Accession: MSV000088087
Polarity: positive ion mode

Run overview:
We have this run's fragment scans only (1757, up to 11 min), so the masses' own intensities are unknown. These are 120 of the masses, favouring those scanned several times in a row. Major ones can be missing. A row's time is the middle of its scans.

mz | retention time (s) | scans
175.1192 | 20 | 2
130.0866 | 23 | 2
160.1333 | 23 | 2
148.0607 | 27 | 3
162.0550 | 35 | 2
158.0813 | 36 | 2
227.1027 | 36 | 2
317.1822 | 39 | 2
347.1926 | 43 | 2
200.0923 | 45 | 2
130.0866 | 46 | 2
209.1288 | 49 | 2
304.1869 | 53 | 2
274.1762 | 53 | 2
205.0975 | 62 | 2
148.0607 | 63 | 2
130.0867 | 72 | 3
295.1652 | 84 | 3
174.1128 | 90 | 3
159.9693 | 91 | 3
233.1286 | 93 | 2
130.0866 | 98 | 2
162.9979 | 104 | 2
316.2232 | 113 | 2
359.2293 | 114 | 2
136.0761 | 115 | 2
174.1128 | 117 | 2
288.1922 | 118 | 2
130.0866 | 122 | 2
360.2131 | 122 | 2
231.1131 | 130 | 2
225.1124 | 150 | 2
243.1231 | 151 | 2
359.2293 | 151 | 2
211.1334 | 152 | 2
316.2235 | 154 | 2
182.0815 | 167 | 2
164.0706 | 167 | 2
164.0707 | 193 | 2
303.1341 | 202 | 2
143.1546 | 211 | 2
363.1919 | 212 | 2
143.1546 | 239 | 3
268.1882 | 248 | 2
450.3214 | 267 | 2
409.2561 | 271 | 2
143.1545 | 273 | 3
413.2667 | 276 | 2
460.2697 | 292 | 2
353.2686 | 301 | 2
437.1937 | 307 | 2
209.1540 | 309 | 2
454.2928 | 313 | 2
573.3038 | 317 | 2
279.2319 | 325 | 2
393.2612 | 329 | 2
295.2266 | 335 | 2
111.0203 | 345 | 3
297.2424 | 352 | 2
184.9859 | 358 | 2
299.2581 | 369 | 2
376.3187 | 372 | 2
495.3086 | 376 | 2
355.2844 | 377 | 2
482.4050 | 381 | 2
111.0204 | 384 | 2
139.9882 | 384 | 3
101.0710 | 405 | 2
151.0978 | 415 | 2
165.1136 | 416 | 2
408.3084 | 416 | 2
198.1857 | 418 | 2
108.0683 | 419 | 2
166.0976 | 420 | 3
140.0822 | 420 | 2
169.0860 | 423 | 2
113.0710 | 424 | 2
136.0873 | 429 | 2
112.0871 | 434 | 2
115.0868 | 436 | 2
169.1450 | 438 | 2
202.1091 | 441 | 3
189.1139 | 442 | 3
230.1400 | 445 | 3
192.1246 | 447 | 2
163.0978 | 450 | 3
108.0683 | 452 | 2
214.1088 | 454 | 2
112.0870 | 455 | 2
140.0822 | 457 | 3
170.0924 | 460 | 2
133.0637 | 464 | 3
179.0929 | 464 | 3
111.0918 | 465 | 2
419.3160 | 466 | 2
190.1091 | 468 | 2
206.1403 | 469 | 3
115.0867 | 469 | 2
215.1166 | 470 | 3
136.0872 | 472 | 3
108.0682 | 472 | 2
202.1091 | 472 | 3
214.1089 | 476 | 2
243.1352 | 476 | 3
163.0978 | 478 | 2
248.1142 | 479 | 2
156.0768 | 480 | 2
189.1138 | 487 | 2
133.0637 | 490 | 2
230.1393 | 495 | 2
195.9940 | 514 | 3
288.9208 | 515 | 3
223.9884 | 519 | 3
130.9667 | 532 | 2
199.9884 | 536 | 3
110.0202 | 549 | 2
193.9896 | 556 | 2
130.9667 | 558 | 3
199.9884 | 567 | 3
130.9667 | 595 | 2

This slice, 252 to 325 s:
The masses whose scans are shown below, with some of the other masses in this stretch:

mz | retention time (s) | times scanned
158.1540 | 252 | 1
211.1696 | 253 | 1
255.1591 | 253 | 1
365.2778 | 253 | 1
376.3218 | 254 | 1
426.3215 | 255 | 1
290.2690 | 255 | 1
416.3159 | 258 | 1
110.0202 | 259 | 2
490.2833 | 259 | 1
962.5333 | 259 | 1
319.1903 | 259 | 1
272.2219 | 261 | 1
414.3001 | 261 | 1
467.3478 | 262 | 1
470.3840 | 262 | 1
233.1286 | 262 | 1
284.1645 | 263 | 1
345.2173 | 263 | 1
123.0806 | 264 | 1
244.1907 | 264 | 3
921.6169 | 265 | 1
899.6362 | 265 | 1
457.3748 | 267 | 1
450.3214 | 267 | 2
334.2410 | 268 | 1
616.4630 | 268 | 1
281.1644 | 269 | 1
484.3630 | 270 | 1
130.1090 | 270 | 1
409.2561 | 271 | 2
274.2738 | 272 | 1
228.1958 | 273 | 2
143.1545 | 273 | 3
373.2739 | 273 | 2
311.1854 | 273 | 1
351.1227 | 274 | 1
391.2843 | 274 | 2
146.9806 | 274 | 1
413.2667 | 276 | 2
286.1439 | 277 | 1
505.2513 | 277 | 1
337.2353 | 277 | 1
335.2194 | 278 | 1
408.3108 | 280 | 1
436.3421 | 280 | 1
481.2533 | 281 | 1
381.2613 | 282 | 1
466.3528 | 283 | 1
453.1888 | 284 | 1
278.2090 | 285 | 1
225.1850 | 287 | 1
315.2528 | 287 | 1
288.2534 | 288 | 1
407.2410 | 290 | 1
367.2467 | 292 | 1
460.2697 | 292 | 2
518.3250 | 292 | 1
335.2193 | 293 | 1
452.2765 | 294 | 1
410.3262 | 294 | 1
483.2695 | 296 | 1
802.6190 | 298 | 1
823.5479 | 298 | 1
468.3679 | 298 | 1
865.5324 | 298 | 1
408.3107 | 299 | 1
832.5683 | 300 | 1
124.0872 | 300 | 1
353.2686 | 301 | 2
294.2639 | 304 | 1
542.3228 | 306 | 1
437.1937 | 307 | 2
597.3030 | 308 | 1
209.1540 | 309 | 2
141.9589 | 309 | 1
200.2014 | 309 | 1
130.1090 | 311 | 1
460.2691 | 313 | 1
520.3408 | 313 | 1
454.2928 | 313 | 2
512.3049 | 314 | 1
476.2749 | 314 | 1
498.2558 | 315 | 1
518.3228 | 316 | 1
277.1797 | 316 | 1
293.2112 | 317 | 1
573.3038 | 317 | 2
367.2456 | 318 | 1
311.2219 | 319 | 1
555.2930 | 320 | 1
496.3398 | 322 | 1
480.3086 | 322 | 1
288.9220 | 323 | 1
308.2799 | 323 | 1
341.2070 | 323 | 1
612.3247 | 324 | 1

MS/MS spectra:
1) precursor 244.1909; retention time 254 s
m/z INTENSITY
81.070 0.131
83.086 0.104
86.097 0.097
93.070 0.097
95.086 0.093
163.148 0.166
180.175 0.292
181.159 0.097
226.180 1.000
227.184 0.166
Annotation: Composition C13H26NO3+; not identified further. Likely class: Fatty Acyls.
Peak assignments:
- 226.180: C13H24NO2+ (H2O lost)
- 181.159: C12H21O+ (CH5NO2 lost)
- 180.175: C12H22N+ (CH2O2 + H2O lost)
- 163.148: C12H19+
- 95.086: C7H11+
- 93.070: C7H9+
- 86.097: C5H12N+
- 83.086: C6H11+
- 81.070: C6H9+

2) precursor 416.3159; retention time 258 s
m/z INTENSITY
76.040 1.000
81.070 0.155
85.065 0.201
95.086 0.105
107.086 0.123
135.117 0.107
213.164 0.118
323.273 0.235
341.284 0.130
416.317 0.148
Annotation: Composition C26H42NO3+; not identified further. Likely class: Steroids and steroid derivatives.
Peak assignments:
- 416.317: C26H42NO3+ precursor
- 341.284: C24H37O+ (C2H5NO2 lost)
- 323.273: C24H35+ (C2H7NO3 lost)
- 213.164: C16H21+
- 135.117: C10H15+
- 107.086: C8H11+
- 95.086: C7H11+
- 85.065: C5H9O+
- 81.070: C6H9+
- 76.040: C2H6NO2+

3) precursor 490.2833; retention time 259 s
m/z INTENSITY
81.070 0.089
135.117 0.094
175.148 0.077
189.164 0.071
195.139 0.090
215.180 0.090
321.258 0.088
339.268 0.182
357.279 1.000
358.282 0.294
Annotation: Composition C24H44NO7S+; not identified further.

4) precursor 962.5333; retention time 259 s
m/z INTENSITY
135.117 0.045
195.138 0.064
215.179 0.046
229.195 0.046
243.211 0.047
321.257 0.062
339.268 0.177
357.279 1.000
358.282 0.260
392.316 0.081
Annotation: [2M+NH4]+ of C24H40O7S; probably CC(CCC(=O)O)C1CCC2C3CCC4CC(OS(=O)(=O)O)CCC4(C)C3CC(O)C12C or a near isomer. Likely class: Steroids and steroid derivatives. Another ion of the same compound would help confirm this.
Peak assignments:
- 392.316: C24H42NO3+
- 357.279: C24H37O2+
- 339.268: C24H35O+
- 321.257: C24H33+
- 243.211: C18H27+
- 229.195: C17H25+
- 215.179: C16H23+
- 195.138: C12H19O2+
- 135.117: C10H15+

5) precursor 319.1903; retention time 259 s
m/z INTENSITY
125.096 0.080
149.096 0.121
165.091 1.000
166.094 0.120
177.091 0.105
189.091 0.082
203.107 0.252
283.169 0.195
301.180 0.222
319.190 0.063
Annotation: Composition C19H27O4+; not identified further.
Peak assignments:
- 319.190: C19H27O4+ precursor
- 301.180: C19H25O3+ (H2O lost)
- 283.169: C19H23O2+ (2 H2O lost)
- 203.107: C13H15O2+
- 189.091: C12H13O2+
- 177.091: C11H13O2+
- 165.091: C10H13O2+
- 149.096: C10H13O+
- 125.096: C8H13O+

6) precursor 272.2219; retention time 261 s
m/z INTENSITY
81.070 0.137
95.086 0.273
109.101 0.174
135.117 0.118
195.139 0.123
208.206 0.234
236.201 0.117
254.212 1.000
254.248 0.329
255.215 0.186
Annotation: C15H30NO3+; most likely C15H29NO3 as [M+H]+. No structure assigned.
Peak assignments:
- 254.212: C15H28NO2+ (H2O lost)
- 236.201: C15H26NO+ (2 H2O lost)
- 208.206: C14H26N+ (CH2O2 + H2O lost)
- 195.139: C12H19O2+
- 135.117: C10H15+
- 109.101: C8H13+
- 95.086: C7H11+
- 81.070: C6H9+
Ranked candidates for C15H29NO3 [M+H]+:
- 16% 15-amino-15-oxopentadecanoic acid, NC(=O)CCCCCCCCCCCCCC(=O)O (in silico)
- 84% other

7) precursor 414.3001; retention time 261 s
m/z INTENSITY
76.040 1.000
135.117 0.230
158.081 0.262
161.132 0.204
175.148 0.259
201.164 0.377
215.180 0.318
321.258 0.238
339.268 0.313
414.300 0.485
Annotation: Composition C26H40NO3+; not identified further. Likely class: Steroids and steroid derivatives. Possibly formed in the source.
Peak assignments:
- 414.300: C26H40NO3+ precursor
- 339.268: C24H35O+ (C2H5NO2 lost)
- 321.258: C24H33+ (C2H7NO3 lost)
- 215.180: C16H23+
- 201.164: C15H21+
- 175.148: C13H19+
- 161.132: C12H17+
- 158.081: C7H12NO3+
- 135.117: C10H15+
- 76.040: C2H6NO2+

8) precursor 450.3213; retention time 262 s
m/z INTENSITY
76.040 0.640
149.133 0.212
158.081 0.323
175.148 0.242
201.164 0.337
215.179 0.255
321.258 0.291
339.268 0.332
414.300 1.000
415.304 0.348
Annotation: Putatively Glycoursodeoxycholic acid (C26H43NO5, [M+H]+): CC(CCC(=O)NCC(=O)O)C1CCC2C3C(O)CC4CC(O)CCC4(C)C3CCC12C. Belongs to Lipids and lipid-like molecules / Steroids and steroid derivatives.
Peak assignments:
- 414.300: C26H40NO3+ (2 H2O lost)
- 339.268: C24H35O+
- 321.258: C24H33+
- 215.179: C16H23+
- 201.164: C15H21+
- 175.148: C13H19+
- 158.081: C7H12NO3+ (piece *C(C)CCC(=O)NCC(=O)O)
- 149.133: C11H17+
- 76.040: C2H6NO2+

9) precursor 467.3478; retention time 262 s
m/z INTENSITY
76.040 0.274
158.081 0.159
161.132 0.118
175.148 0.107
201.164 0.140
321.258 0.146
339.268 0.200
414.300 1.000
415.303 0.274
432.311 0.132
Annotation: [M+NH4]+ of C26H43NO5. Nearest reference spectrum Glycoursodeoxycholic acid, CC(CCC(=O)NCC(=O)O)C1CCC2C3C(O)CC4CC(O)CCC4(C)C3CCC12C; the fit is partial, so an isomer is as likely. Belongs to Lipids and lipid-like molecules > Steroids and steroid derivatives.
Peak assignments:
- 432.311: C26H42NO4+ (H2O + NH3 lost)
- 414.300: C26H40NO3+ (2 H2O + NH3 lost)
- 339.268: C24H35O+
- 321.258: C24H33+
- 201.164: C15H21+
- 175.148: C13H19+
- 161.132: C12H17+
- 158.081: C7H12NO3+
- 76.040: C2H6NO2+

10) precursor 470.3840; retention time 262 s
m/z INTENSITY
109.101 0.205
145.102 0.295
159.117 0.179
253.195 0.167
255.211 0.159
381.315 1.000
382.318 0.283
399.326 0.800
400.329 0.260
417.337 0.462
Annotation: C27H52NO5+; most likely C27H48O5 as [M+NH4]+. No structure assigned. Likely class: Steroids and steroid derivatives.
Peak assignments:
- 417.337: C27H45O3+ (2 H2O + NH3 lost)
- 399.326: C27H43O2+
- 381.315: C27H41O+
- 255.211: C19H27+
- 253.195: C19H25+
- 159.117: C12H15+
- 145.102: C11H13+
- 109.101: C8H13+
Ranked candidates for C27H48O5 [M+NH4]+:
- 14% 5beta-Bufol, CC(CCCC(C)(O)CO)C1CCC2C3C(O)CC4CC(O)CCC4(C)C3CC(O)C12C
- 8% 5b-Cholestane-3a,7a,12a,24,25-pentol, CC(CCC(O)C(C)(C)O)C1CCC2C3C(O)CC4CC(O)CCC4(C)C3CC(O)C12C
- 5% 5b-Cholestane-3a,7a,12a,23R,25-pentol, CC(CC(O)CC(C)(C)O)C1CCC2C3C(O)CC4CC(O)CCC4(C)C3CC(O)C12C
- 4% 5beta-cholestane-3alpha,7alpha,12alpha,24,26-pentol, CC(CO)C(O)CCC(C)C1CCC2C3C(O)CC4CC(O)CCC4(C)C3CC(O)C12C
- 69% other

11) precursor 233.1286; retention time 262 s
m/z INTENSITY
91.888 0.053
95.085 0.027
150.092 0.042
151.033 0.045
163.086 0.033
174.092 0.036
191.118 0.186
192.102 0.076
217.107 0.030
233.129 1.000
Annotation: Composition C13H17N2O2+; not identified further. A better scan would help confirm this.
Peak assignments:
- 233.129: C13H17N2O2+ precursor
- 192.102: C11H14NO2+ (C2H3N lost)
- 191.118: C11H15N2O+ (C2H2O lost)
- 174.092: C11H12NO+ (C2H5NO lost)
- 163.086: C9H11N2O+ (C4H6O lost)
- 150.092: C9H12NO+ (C4H5NO lost)
- 95.085: C7H11+

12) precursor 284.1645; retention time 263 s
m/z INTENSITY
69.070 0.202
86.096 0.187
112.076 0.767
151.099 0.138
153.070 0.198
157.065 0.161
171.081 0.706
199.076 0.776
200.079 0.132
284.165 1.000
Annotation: C18H22NO2+; most likely C18H21NO2 as [M+H]+. No structure assigned.
Peak assignments:
- 284.165: C18H22NO2+ precursor
- 199.076: C13H11O2+ (C5H11N lost)
- 171.081: C12H11O+
- 157.065: C11H9O+
- 153.070: C12H9+
- 151.099: C9H13NO+•
- 112.076: C6H10NO+
- 86.096: C5H12N+
- 69.070: C5H9+
Ranked candidates for C18H21NO2 [M+H]+:
- 14% O=C(C=CC=CC=Cc1ccc(O)cc1)N1CCCCC1 (in silico)
- 86% other

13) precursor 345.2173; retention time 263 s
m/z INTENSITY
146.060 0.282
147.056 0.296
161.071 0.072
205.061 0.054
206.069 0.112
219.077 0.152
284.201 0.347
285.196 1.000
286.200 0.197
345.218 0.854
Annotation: C20H29N2O3+; most likely C20H28N2O3 as [M+H]+. No structure assigned.
Peak assignments:
- 345.218: C20H29N2O3+ precursor
- 285.196: C18H25N2O+ (C2H4O2 lost)
- 284.201: C19H26NO+ (CH3NO2 lost)
- 219.077: C11H11N2O3+
- 206.069: C10H10N2O3+•
- 205.061: C10H9N2O3+
- 161.071: C9H9N2O+
- 147.056: C8H7N2O+
- 146.060: C9H8NO+

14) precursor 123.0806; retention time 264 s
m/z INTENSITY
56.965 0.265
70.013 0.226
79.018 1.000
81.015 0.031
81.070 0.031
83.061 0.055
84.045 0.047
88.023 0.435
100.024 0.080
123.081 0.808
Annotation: C8H11O+; most likely C8H10O as [M+H]+. No structure assigned.
Peak assignments:
- 123.081: C8H11O+ precursor
- 79.018: C5H3O+ (C3H8 lost)

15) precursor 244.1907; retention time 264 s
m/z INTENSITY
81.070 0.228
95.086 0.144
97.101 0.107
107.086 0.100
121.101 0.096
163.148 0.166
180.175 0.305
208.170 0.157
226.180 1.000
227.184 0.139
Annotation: C13H26NO3+; most likely C13H25NO3 as [M+H]+. No structure assigned. Likely class: Fatty Acyls.
Peak assignments:
- 226.180: C13H24NO2+ (H2O lost)
- 208.170: C13H22NO+ (2 H2O lost)
- 180.175: C12H22N+ (CH2O2 + H2O lost)
- 163.148: C12H19+
- 121.101: C9H13+
- 107.086: C8H11+
- 97.101: C7H13+
- 95.086: C7H11+
- 81.070: C6H9+
Ranked candidates for C13H25NO3 [M+H]+:
- 21% 13-amino-13-oxotridecanoic acid, NC(=O)CCCCCCCCCCCC(=O)O (in silico)
- 79% other

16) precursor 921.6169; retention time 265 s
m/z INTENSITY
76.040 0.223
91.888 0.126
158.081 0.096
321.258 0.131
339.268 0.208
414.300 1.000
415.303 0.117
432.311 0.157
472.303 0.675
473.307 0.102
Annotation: Elutes with scan 8, and together they fit one molecule, C26H43NO5, as [M+H]+ there and [2M+Na]+ here. That would make the ion C52H86N2NaO10+.
Peak assignments:
- 472.303: C26H43NNaO5+
- 432.311: C26H42NO4+
- 414.300: C26H40NO3+
- 339.268: C24H35O+
- 321.258: C24H33+
- 158.081: C7H12NO3+
- 76.040: C2H6NO2+

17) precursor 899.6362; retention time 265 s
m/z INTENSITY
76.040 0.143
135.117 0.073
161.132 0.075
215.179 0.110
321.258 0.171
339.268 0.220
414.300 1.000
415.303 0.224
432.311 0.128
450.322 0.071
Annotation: Appears at about the same time as scan 8, and together they fit one molecule, C26H43NO5, as [M+H]+ there and [2M+H]+ here. That would make the ion C52H87N2O10+.
Peak assignments:
- 450.322: C26H44NO5+
- 432.311: C26H42NO4+
- 414.300: C26H40NO3+
- 339.268: C24H35O+
- 321.258: C24H33+
- 215.179: C16H23+
- 161.132: C12H17+
- 135.117: C10H15+
- 76.040: C2H6NO2+

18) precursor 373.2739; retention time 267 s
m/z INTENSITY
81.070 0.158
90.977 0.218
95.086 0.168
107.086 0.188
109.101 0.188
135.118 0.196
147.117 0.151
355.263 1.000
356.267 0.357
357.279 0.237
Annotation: Composition C24H37O3+; not identified further. Likely class: Steroids and steroid derivatives.
Peak assignments:
- 355.263: C24H35O2+ (H2O lost)
- 147.117: C11H15+
- 135.118: C10H15+
- 109.101: C8H13+
- 107.086: C8H11+
- 95.086: C7H11+
- 81.070: C6H9+

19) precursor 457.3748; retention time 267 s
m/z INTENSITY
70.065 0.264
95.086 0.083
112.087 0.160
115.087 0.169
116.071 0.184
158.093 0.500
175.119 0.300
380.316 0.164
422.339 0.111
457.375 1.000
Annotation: C24H49N4O4+; most likely C24H48N4O4 as [M+H]+. No structure assigned. Likely class: Carboxylic acids and derivatives.
Peak assignments:
- 457.375: C24H49N4O4+ precursor
- 422.339: C24H44N3O3+ (H2O + NH3 lost)
- 380.316: C23H42NO3+ (CH7N3O lost)
- 175.119: C6H15N4O2+
- 158.093: C6H12N3O2+
- 116.071: C5H10NO2+
- 115.087: C5H11N2O+
- 112.087: C5H10N3+
- 95.086: C7H11+
- 70.065: C4H8N+
Ranked candidates for C24H48N4O4 [M+H]+:
- 8% CCCCCCCCCCCCCCCC(O)CC(=O)NC(CCCNC(=N)N)C(=O)O (in silico)
- 7% CCCCCCC(O)CCCCCCCCCCC(=O)NC(CCCNC(=N)N)C(=O)O (in silico)
- 85% other

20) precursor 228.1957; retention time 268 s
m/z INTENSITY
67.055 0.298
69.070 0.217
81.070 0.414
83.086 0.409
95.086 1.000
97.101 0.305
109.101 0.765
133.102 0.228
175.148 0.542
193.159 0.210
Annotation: Composition C13H26NO2+; not identified further. Likely class: Fatty Acyls.
Peak assignments:
- 193.159: C13H21O+ (H2O + NH3 lost)
- 175.148: C13H19+ (2 H2O + NH3 lost)
- 133.102: C10H13+
- 109.101: C8H13+
- 97.101: C7H13+
- 95.086: C7H11+
- 83.086: C6H11+
- 81.070: C6H9+
- 69.070: C5H9+
- 67.055: C5H7+

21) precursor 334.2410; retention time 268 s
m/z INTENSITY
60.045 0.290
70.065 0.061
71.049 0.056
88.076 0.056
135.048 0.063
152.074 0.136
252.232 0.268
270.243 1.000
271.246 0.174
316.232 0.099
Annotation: C17H36NO3S+; most likely C17H35NO3S as [M+H]+. No structure assigned.
Peak assignments:
- 316.232: C17H34NO2S+ (H2O lost)
- 270.243: C16H32NO2+ (CH4OS lost)
- 252.232: C16H30NO+
- 152.074: C5H14NO2S+
- 135.048: C5H11O2S+
- 88.076: C4H10NO+
- 71.049: C4H7O+
- 70.065: C4H8N+
- 60.045: C2H6NO+
Ranked candidates for C17H35NO3S [M+H]+:
- 19% CCCCCCCCCCCC(=O)NC(CO)CCS(C)=O (in silico)
- 81% other

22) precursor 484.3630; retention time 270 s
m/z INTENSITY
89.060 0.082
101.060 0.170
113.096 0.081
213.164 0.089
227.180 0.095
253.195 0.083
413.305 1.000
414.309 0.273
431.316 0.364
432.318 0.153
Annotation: C27H50NO6+; most likely C27H46O6 as [M+NH4]+. No structure assigned. Likely class: Steroids and steroid derivatives.
Peak assignments:
- 431.316: C27H43O4+ (2 H2O + NH3 lost)
- 413.305: C27H41O3+
- 253.195: C19H25+
- 227.180: C17H23+
- 213.164: C16H21+
- 113.096: C7H13O+
- 101.060: C5H9O2+
Ranked candidates for C27H46O6 [M+NH4]+:
- 13% CC(CCC(O)C(C)C(=O)O)C1CCC2C3C(O)CC4CC(O)CCC4(C)C3CC(O)C12C
- 11% CC(CCCC(C)(O)C(=O)O)C1CCC2C3C(O)CC4CC(O)CCC4(C)C3CC(O)C12C
- 3% CC(CCC(O)C(C)C(=O)O)C1C(O)CC2C3C(O)CC4CC(O)CCC4(C)C3CCC21C
- 73% other

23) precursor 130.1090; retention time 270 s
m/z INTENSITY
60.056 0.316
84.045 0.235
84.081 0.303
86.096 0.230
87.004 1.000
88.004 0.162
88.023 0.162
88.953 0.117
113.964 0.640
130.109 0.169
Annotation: Tentative composition C4H12N5+. This spectrum alone may not be enough to confirm it. Much of the strong signal is not assigned to this ion.

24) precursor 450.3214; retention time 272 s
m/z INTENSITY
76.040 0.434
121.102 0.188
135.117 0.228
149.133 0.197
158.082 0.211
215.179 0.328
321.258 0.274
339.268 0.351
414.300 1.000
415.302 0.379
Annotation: [M+H]+ of C26H43NO5: Glycoursodeoxycholic acid, CC(CCC(=O)NCC(=O)O)C1CCC2C3C(O)CC4CC(O)CCC4(C)C3CCC12C, or an isomer much like it. Likely class: Steroids and steroid derivatives.
Peak assignments:
- 414.300: C26H40NO3+ (2 H2O lost)
- 339.268: C24H35O+
- 321.258: C24H33+
- 215.179: C16H23+
- 158.082: C7H12NO3+
- 149.133: C11H17+
- 135.117: C10H15+
- 121.102: C9H13+
- 76.040: C2H6NO2+
Ranked candidates for C26H43NO5 [M+H]+:
- 39% Glycoursodeoxycholic acid, CC(CCC(=O)NCC(=O)O)C1CCC2C3C(O)CC4CC(O)CCC4(C)C3CCC12C
- 6% glycodeoxycholic acid, CC(CCC(=O)NCC(=O)O)C1CCC2C3CCC4CC(O)CCC4(C)C3CC(O)C12C
- 5% Glycohyodeoxycholic acid, CC(CCC(=O)NCC(=O)O)C1CCC2C3CC(O)C4CC(O)CCC4(C)C3CCC12C
- 50% other

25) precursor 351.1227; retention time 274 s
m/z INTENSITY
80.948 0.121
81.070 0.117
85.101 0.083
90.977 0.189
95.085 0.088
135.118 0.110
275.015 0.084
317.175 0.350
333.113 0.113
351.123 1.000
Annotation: Tentative composition C21H19O5+. Another ion of the same compound would help confirm this.

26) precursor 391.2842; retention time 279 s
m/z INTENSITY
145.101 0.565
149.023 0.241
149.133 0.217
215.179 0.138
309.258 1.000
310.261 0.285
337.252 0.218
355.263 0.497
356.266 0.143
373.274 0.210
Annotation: [M+H]+, C24H38O4, CC(CCC(=O)O)C1CCC2C3CCC4CC(O)CCC4(C)C3CC(=O)C12C, 12-Ketolithocholic acid [level 2]. Compound class: Lipids and lipid-like molecules / Steroids and steroid derivatives.
Peak assignments:
- 373.274: C24H37O3+ (H2O lost)
- 355.263: C24H35O2+ (2 H2O lost)
- 337.252: C24H33O+ (3 H2O lost)
- 309.258: C23H33+
- 215.179: C16H23+
- 149.133: C11H17+
- 145.101: C11H13+

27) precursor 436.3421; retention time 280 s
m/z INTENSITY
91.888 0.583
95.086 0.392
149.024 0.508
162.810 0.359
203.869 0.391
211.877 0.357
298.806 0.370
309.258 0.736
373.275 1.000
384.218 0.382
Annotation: Composition C26H46NO4+; not identified further.

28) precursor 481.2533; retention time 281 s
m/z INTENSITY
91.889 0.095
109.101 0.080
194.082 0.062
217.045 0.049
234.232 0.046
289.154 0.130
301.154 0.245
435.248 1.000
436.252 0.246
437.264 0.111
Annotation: Losses from the precursor: CO2 to 437.264, CH2O2 to 435.248. Fragments with one fitting formula: 109.101 C8H13+. Formula: undetermined. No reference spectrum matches.

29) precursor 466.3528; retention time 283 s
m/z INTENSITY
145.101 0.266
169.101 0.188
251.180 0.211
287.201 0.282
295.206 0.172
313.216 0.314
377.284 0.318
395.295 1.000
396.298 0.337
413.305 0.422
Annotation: C27H48NO5+; most likely C27H44O5 as [M+NH4]+. No structure assigned. Likely class: Steroids and steroid derivatives.
Peak assignments:
- 413.305: C27H41O3+ (2 H2O + NH3 lost)
- 395.295: C27H39O2+
- 377.284: C27H37O+
- 251.180: C19H23+
- 169.101: C13H13+
- 145.101: C11H13+
Ranked candidates for C27H44O5 [M+NH4]+:
- 15% 3alpha,12alpha-Dihydroxy-7-oxo-5beta-cholestan-26-oic acid, CC(CCCC(C)C1CCC2C3C(=O)CC4CC(O)CCC4(C)C3CC(O)C12C)C(=O)O
- 4% CC1(C)CCC(C(C)(O)C2CCC3(O)C4=CCC5CC(O)C(O)CC5(C)C4CCC23C)O1
- 81% other

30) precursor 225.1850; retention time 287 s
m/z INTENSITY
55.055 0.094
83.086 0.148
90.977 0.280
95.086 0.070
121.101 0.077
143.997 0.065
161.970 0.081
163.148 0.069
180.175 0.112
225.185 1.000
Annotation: Tentative composition C14H25O2+.
Peak assignments:
- 225.185: C14H25O2+ precursor
- 163.148: C12H19+ (C2H6O2 lost)
- 121.101: C9H13+
- 95.086: C7H11+
- 83.086: C6H11+
- 55.055: C4H7+

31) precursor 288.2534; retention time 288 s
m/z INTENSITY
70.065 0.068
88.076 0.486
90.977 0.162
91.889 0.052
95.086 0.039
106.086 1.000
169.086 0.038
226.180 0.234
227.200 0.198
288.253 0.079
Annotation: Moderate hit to Lauryl diethanolamide, CCCCCCCCCCCC(=O)N(CCO)CCO; C16H33NO3 as [M+H]+. The formula is firmer than the structure. Chain, branch and double-bond positions are not determined. Class: Lipids and lipid-like molecules > Fatty Acyls.
Peak assignments:
- 288.253: C16H34NO3+ precursor
- 227.200: C14H27O2+ (C2H7NO lost)
- 106.086: C4H12NO2+
- 95.086: C7H11+
- 88.076: C4H10NO+
- 70.065: C4H8N+

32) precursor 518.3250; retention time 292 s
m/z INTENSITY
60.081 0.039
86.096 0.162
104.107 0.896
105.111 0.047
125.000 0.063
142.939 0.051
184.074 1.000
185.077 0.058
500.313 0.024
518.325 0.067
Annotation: [M+H]+ of LPC 18:3, C26H48NO7P (rule-based lipid annotation). Double-bond position and branching are not determined.
Peak assignments:
- 518.325: C26H49NO7P+ precursor
- 184.074: C5H15NO4P+
- 125.000: C2H6O4P+
- 104.107: C5H14NO+
- 86.096: C5H12N+

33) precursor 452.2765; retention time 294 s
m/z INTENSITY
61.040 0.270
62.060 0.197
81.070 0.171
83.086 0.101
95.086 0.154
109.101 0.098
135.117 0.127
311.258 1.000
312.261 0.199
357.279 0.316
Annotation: Lipid: LPE 16:1 (C21H42NO7P, [M+H]+). Double-bond position and branching are not determined.
Peak assignments:
- 311.258: C19H35O3+
- 135.117: C10H15+
- 109.101: C8H13+
- 95.086: C7H11+
- 83.086: C6H11+
- 81.070: C6H9+
- 62.060: C2H8NO+

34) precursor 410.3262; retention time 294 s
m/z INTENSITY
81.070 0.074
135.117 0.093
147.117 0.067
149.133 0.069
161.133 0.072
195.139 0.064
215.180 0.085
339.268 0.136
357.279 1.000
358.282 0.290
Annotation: Putatively Deoxycholic acid (C24H40O4, [M+NH4]+): CC(CCC(=O)O)C1CCC2C3CCC4CC(O)CCC4(C)C3CC(O)C12C Could also be ChenoDeoxyCholic acid (CC(CCC(=O)O)C1CCC2C3C(O)CC4CC(O)CCC4(C)C3CCC12C). Belongs to Lipids and lipid-like molecules / Steroids and steroid derivatives.
Peak assignments:
- 357.279: C24H37O2+ (2 H2O + NH3 lost)
- 339.268: C24H35O+
- 215.180: C16H23+
- 195.139: C12H19O2+
- 161.133: C12H17+
- 149.133: C11H17+
- 147.117: C11H15+
- 135.117: C10H15+
- 81.070: C6H9+

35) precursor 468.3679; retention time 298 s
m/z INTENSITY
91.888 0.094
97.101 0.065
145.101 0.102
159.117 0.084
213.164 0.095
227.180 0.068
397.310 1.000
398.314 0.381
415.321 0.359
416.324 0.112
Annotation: Likely trihydroxycholestanoic acid, CC(CCCC(C)C1CCC2C3C(O)CC4CC(O)CCC4(C)C3CC(O)C12C)C(=O)O (C27H46O5, [M+NH4]+). Likely class: Steroids and steroid derivatives.
Peak assignments:
- 415.321: C27H43O3+ (2 H2O + NH3 lost)
- 397.310: C27H41O2+
- 227.180: C17H23+
- 213.164: C16H21+
- 159.117: C12H15+
- 145.101: C11H13+
- 97.101: C7H13+
Ranked candidates for C27H46O5 [M+NH4]+:
- 77% trihydroxycholestanoic acid, CC(CCCC(C)C1CCC2C3C(O)CC4CC(O)CCC4(C)C3CC(O)C12C)C(=O)O
- 3% CC(CCCC(C)C1CC(O)C2C3C(O)CC4CC(O)CCC4(C)C3CCC12C)C(=O)O
- 20% other

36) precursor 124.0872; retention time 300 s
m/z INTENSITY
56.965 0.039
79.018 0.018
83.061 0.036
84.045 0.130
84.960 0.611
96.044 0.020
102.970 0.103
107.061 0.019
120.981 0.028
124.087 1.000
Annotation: Tentative composition C6H10N3+. This spectrum alone may not be enough to confirm it.

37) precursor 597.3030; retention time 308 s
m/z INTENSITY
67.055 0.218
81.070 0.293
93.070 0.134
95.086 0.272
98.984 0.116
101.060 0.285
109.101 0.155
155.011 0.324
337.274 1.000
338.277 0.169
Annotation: A weak lead: LPI 18:2, C27H49O12P, [M+H]+.
Peak assignments:
- 337.274: C21H37O3+
- 155.011: C3H8O5P+
- 109.101: C8H13+
- 101.060: C5H9O2+
- 98.984: H4O4P+
- 95.086: C7H11+
- 93.070: C7H9+
- 81.070: C6H9+
- 67.055: C5H7+

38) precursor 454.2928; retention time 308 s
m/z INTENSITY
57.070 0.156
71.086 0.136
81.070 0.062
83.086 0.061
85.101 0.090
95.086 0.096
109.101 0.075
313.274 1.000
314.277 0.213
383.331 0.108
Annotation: lysophosphatidylethanolamine; LPE 16:0; C21H44NO7P; [M+H]+. The spectrum gives chain length, not branching or attachment site.
Peak assignments:
- 313.274: C19H37O3+
- 109.101: C8H13+
- 95.086: C7H11+
- 85.101: C6H13+
- 83.086: C6H11+
- 81.070: C6H9+
- 71.086: C5H11+
- 57.070: C4H9+

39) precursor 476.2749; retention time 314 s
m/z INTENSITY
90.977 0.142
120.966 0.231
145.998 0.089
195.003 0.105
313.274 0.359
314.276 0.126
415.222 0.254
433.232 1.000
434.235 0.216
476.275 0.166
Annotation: Elutes with scan 38, and the two masses fit one molecule, C21H44NO7P, as [M+H]+ there and [M+Na]+ here. A weak lead: LPE 16:0, C21H44NO7P, [M+Na]+. A better scan would help confirm this.
Peak assignments:
- 476.275: C21H44NNaO7P+ precursor
- 433.232: C19H39NaO7P+ (C2H5N lost)
- 415.222: C19H37NaO6P+ (C2H7NO lost)
- 313.274: C19H37O3+
- 195.003: C3H9NaO6P+
- 145.998: C2H6NNaO3P+

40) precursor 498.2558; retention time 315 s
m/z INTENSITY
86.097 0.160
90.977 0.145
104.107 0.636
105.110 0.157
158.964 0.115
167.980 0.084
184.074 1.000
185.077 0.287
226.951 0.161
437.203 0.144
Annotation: Comes out with scan 38, and together they fit one molecule, C21H44NO7P, as [M+H]+ there and [M+2Na-H]+ here. From this scan alone: Fragments with one fitting formula: 104.107 C5H14NO+, 86.097 C5H12N+. Commonly read as 104.107 (choline), though other structures fit. Formula: undetermined. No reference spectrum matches.

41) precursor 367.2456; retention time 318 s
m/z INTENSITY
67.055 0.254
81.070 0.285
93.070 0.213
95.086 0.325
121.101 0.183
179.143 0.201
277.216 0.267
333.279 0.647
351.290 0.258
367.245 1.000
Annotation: Tentative composition C19H36NaO5+. Another ion of the same compound would help confirm this.
Peak assignments:
- 367.245: C19H36NaO5+ precursor
- 277.216: C18H29O2+
- 179.143: C12H19O+
- 121.101: C9H13+
- 95.086: C7H11+
- 93.070: C7H9+
- 81.070: C6H9+
- 67.055: C5H7+

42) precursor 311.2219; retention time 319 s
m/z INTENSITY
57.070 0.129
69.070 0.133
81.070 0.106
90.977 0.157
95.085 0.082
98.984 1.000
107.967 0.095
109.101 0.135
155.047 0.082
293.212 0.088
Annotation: Composition C18H31O4+; not identified further. Much of the strong signal is not assigned to this ion.

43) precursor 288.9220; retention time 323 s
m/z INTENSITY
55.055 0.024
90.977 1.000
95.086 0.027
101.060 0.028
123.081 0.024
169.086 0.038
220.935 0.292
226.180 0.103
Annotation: Reads as inorganic or metal-containing ion.

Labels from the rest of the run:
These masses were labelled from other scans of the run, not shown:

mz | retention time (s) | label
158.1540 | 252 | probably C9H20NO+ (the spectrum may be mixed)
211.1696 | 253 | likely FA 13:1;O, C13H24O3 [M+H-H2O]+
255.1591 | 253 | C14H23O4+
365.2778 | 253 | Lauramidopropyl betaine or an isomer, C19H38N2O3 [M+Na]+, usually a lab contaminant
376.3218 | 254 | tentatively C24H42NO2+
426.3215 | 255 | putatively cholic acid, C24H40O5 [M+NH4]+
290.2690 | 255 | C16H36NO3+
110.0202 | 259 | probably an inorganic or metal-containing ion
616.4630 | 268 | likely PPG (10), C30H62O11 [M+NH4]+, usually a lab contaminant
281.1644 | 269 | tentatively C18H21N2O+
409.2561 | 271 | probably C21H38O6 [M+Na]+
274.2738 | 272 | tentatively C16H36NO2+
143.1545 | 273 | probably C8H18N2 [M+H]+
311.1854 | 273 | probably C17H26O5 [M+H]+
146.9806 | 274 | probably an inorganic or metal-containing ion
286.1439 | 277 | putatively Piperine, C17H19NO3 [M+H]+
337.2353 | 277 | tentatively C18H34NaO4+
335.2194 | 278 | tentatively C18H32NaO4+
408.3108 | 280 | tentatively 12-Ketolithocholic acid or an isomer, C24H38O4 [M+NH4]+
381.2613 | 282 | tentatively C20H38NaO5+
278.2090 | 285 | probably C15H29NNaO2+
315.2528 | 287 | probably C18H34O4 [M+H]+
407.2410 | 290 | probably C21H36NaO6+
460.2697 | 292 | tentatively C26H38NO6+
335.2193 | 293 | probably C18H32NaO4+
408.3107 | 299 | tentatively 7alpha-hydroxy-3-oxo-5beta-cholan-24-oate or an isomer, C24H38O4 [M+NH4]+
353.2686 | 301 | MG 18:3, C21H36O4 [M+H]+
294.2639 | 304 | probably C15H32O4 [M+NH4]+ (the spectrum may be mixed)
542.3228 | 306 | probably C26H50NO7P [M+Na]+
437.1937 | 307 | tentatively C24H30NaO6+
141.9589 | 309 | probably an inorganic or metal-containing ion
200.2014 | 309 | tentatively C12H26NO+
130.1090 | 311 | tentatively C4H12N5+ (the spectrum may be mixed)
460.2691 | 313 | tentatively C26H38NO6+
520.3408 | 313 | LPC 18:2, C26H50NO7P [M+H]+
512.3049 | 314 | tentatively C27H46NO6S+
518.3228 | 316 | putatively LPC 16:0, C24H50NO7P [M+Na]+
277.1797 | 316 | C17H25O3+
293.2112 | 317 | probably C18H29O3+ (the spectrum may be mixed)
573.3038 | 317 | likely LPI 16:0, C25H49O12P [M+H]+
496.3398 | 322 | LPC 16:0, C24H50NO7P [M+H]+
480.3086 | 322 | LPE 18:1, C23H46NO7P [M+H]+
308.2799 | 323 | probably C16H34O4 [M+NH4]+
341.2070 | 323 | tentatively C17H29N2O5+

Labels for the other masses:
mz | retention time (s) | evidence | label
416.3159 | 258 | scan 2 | C26H42NO3+
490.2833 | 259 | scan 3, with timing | probably [M+NH4]+ of the molecule that gives 962.5333 (C24H40O7S)
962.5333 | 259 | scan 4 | likely CC(CCC(=O)O)C1CCC2C3CCC4CC(OS(=O)(=O)O)CCC4(C)C3CC(O)C12C or an isomer, C24H40O7S [2M+NH4]+
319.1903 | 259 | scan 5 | C19H27O4+
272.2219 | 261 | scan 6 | probably C15H29NO3 [M+H]+
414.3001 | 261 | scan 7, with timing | probably [M+H-2H2O]+ of the molecule that gives 467.3478 (tentatively Glycoursodeoxycholic acid or an isomer)
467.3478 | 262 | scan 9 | tentatively Glycoursodeoxycholic acid or an isomer, C26H43NO5 [M+NH4]+
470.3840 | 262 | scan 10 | probably C27H48O5 [M+NH4]+
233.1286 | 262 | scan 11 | probably C13H17N2O2+
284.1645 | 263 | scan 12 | probably C18H21NO2 [M+H]+
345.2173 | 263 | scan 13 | probably C20H28N2O3 [M+H]+
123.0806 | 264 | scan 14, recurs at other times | probably C8H10O [M+H]+ (perhaps background, or a peak's tail)
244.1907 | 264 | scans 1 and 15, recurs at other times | probably C13H25NO3 [M+H]+ (perhaps background, or a peak's tail)
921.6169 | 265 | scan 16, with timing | probably [2M+Na]+ of the molecule that gives 450.3214 (putatively Glycoursodeoxycholic acid)
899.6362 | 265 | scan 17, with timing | probably [2M+H]+ of the molecule that gives 450.3214 (putatively Glycoursodeoxycholic acid)
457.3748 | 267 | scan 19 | probably C24H48N4O4 [M+H]+
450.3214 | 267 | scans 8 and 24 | putatively Glycoursodeoxycholic acid, C26H43NO5 [M+H]+
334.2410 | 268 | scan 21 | probably C17H35NO3S [M+H]+
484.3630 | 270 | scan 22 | probably C27H46O6 [M+NH4]+
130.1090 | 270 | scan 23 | tentatively C4H12N5+ (the spectrum may be mixed)
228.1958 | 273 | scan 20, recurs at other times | C13H26NO2+ (perhaps background, or a peak's tail)
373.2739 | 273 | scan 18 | C24H37O3+
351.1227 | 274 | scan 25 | tentatively C21H19O5+
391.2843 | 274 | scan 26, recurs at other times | putatively 12-Ketolithocholic acid, C24H38O4 [M+H]+ (perhaps background, or a peak's tail)
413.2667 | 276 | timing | probably [M+Na]+ of the molecule that gives 408.3108 (tentatively 12-Ketolithocholic acid or an isomer)
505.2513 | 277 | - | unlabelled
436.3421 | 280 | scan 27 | probably C26H46NO4+
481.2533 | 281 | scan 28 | unlabelled
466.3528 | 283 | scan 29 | probably C27H44O5 [M+NH4]+
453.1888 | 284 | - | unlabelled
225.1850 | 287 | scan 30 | tentatively C14H25O2+
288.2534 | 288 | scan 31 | tentatively Lauryl diethanolamide or an isomer, C16H33NO3 [M+H]+, usually a lab contaminant
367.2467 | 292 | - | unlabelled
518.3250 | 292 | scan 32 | LPC 18:3, C26H48NO7P [M+H]+
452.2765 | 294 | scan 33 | LPE 16:1, C21H42NO7P [M+H]+
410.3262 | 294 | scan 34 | putatively Deoxycholic acid or an isomer, C24H40O4 [M+NH4]+
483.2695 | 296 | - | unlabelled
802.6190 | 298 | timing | probably [2M+NH4]+ of the molecule that gives 410.3262 (putatively Deoxycholic acid or an isomer)
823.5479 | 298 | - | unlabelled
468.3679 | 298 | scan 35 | likely trihydroxycholestanoic acid, C27H46O5 [M+NH4]+
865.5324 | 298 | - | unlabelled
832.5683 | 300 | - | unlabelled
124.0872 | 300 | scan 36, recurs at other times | tentatively C6H10N3+ (perhaps background, or a peak's tail)
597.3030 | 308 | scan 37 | tentatively LPI 18:2, C27H49O12P [M+H]+
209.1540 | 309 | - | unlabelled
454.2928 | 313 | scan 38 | LPE 16:0, C21H44NO7P [M+H]+
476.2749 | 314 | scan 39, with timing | probably [M+Na]+ of the molecule that gives 454.2928 (LPE 16:0)
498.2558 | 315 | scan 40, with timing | probably [M+2Na-H]+ of the molecule that gives 454.2928 (LPE 16:0)
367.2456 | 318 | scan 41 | tentatively C19H36NaO5+
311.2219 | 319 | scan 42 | probably C18H31O4+ (the spectrum may be mixed)
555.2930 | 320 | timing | probably [M+H-H2O]+ of the molecule that gives 573.3038 (likely LPI 16:0)
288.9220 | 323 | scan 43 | probably an inorganic or metal-containing ion
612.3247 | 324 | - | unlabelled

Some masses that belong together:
- At 259 s, 2 masses probably come from one molecule, likely CC(CCC(=O)O)C1CCC2C3CCC4CC(OS(=O)(=O)O)CCC4(C)C3CC(O)C12C or an isomer (C24H40O7S): 962.5333 [2M+NH4]+ and 490.2833 [M+NH4]+.
- At 262 s, 2 masses probably come from one molecule, tentatively Glycoursodeoxycholic acid or an isomer (C26H43NO5): 467.3478 [M+NH4]+ and 414.3001 [M+H-2H2O]+.
- At 267 s, 3 masses probably come from one molecule, putatively Glycoursodeoxycholic acid (C26H43NO5): 450.3214 [M+H]+, 899.6362 [2M+H]+ and 921.6169 [2M+Na]+.
- At 280 s, 2 masses probably come from one molecule, tentatively 12-Ketolithocholic acid or an isomer (C24H38O4): 408.3108 [M+NH4]+ and 413.2667 [M+Na]+.
- At 294 s, 2 masses probably come from one molecule, putatively Deoxycholic acid or an isomer (C24H40O4): 410.3262 [M+NH4]+ and 802.6190 [2M+NH4]+.
- At 313 s, 3 masses probably come from one molecule, LPE 16:0 (C21H44NO7P): 454.2928 [M+H]+, 476.2749 [M+Na]+ and 498.2558 [M+2Na-H]+.
- At 317 s, 2 masses probably come from one molecule, likely LPI 16:0 (C25H49O12P): 573.3038 [M+H]+ and 555.2930 [M+H-H2O]+.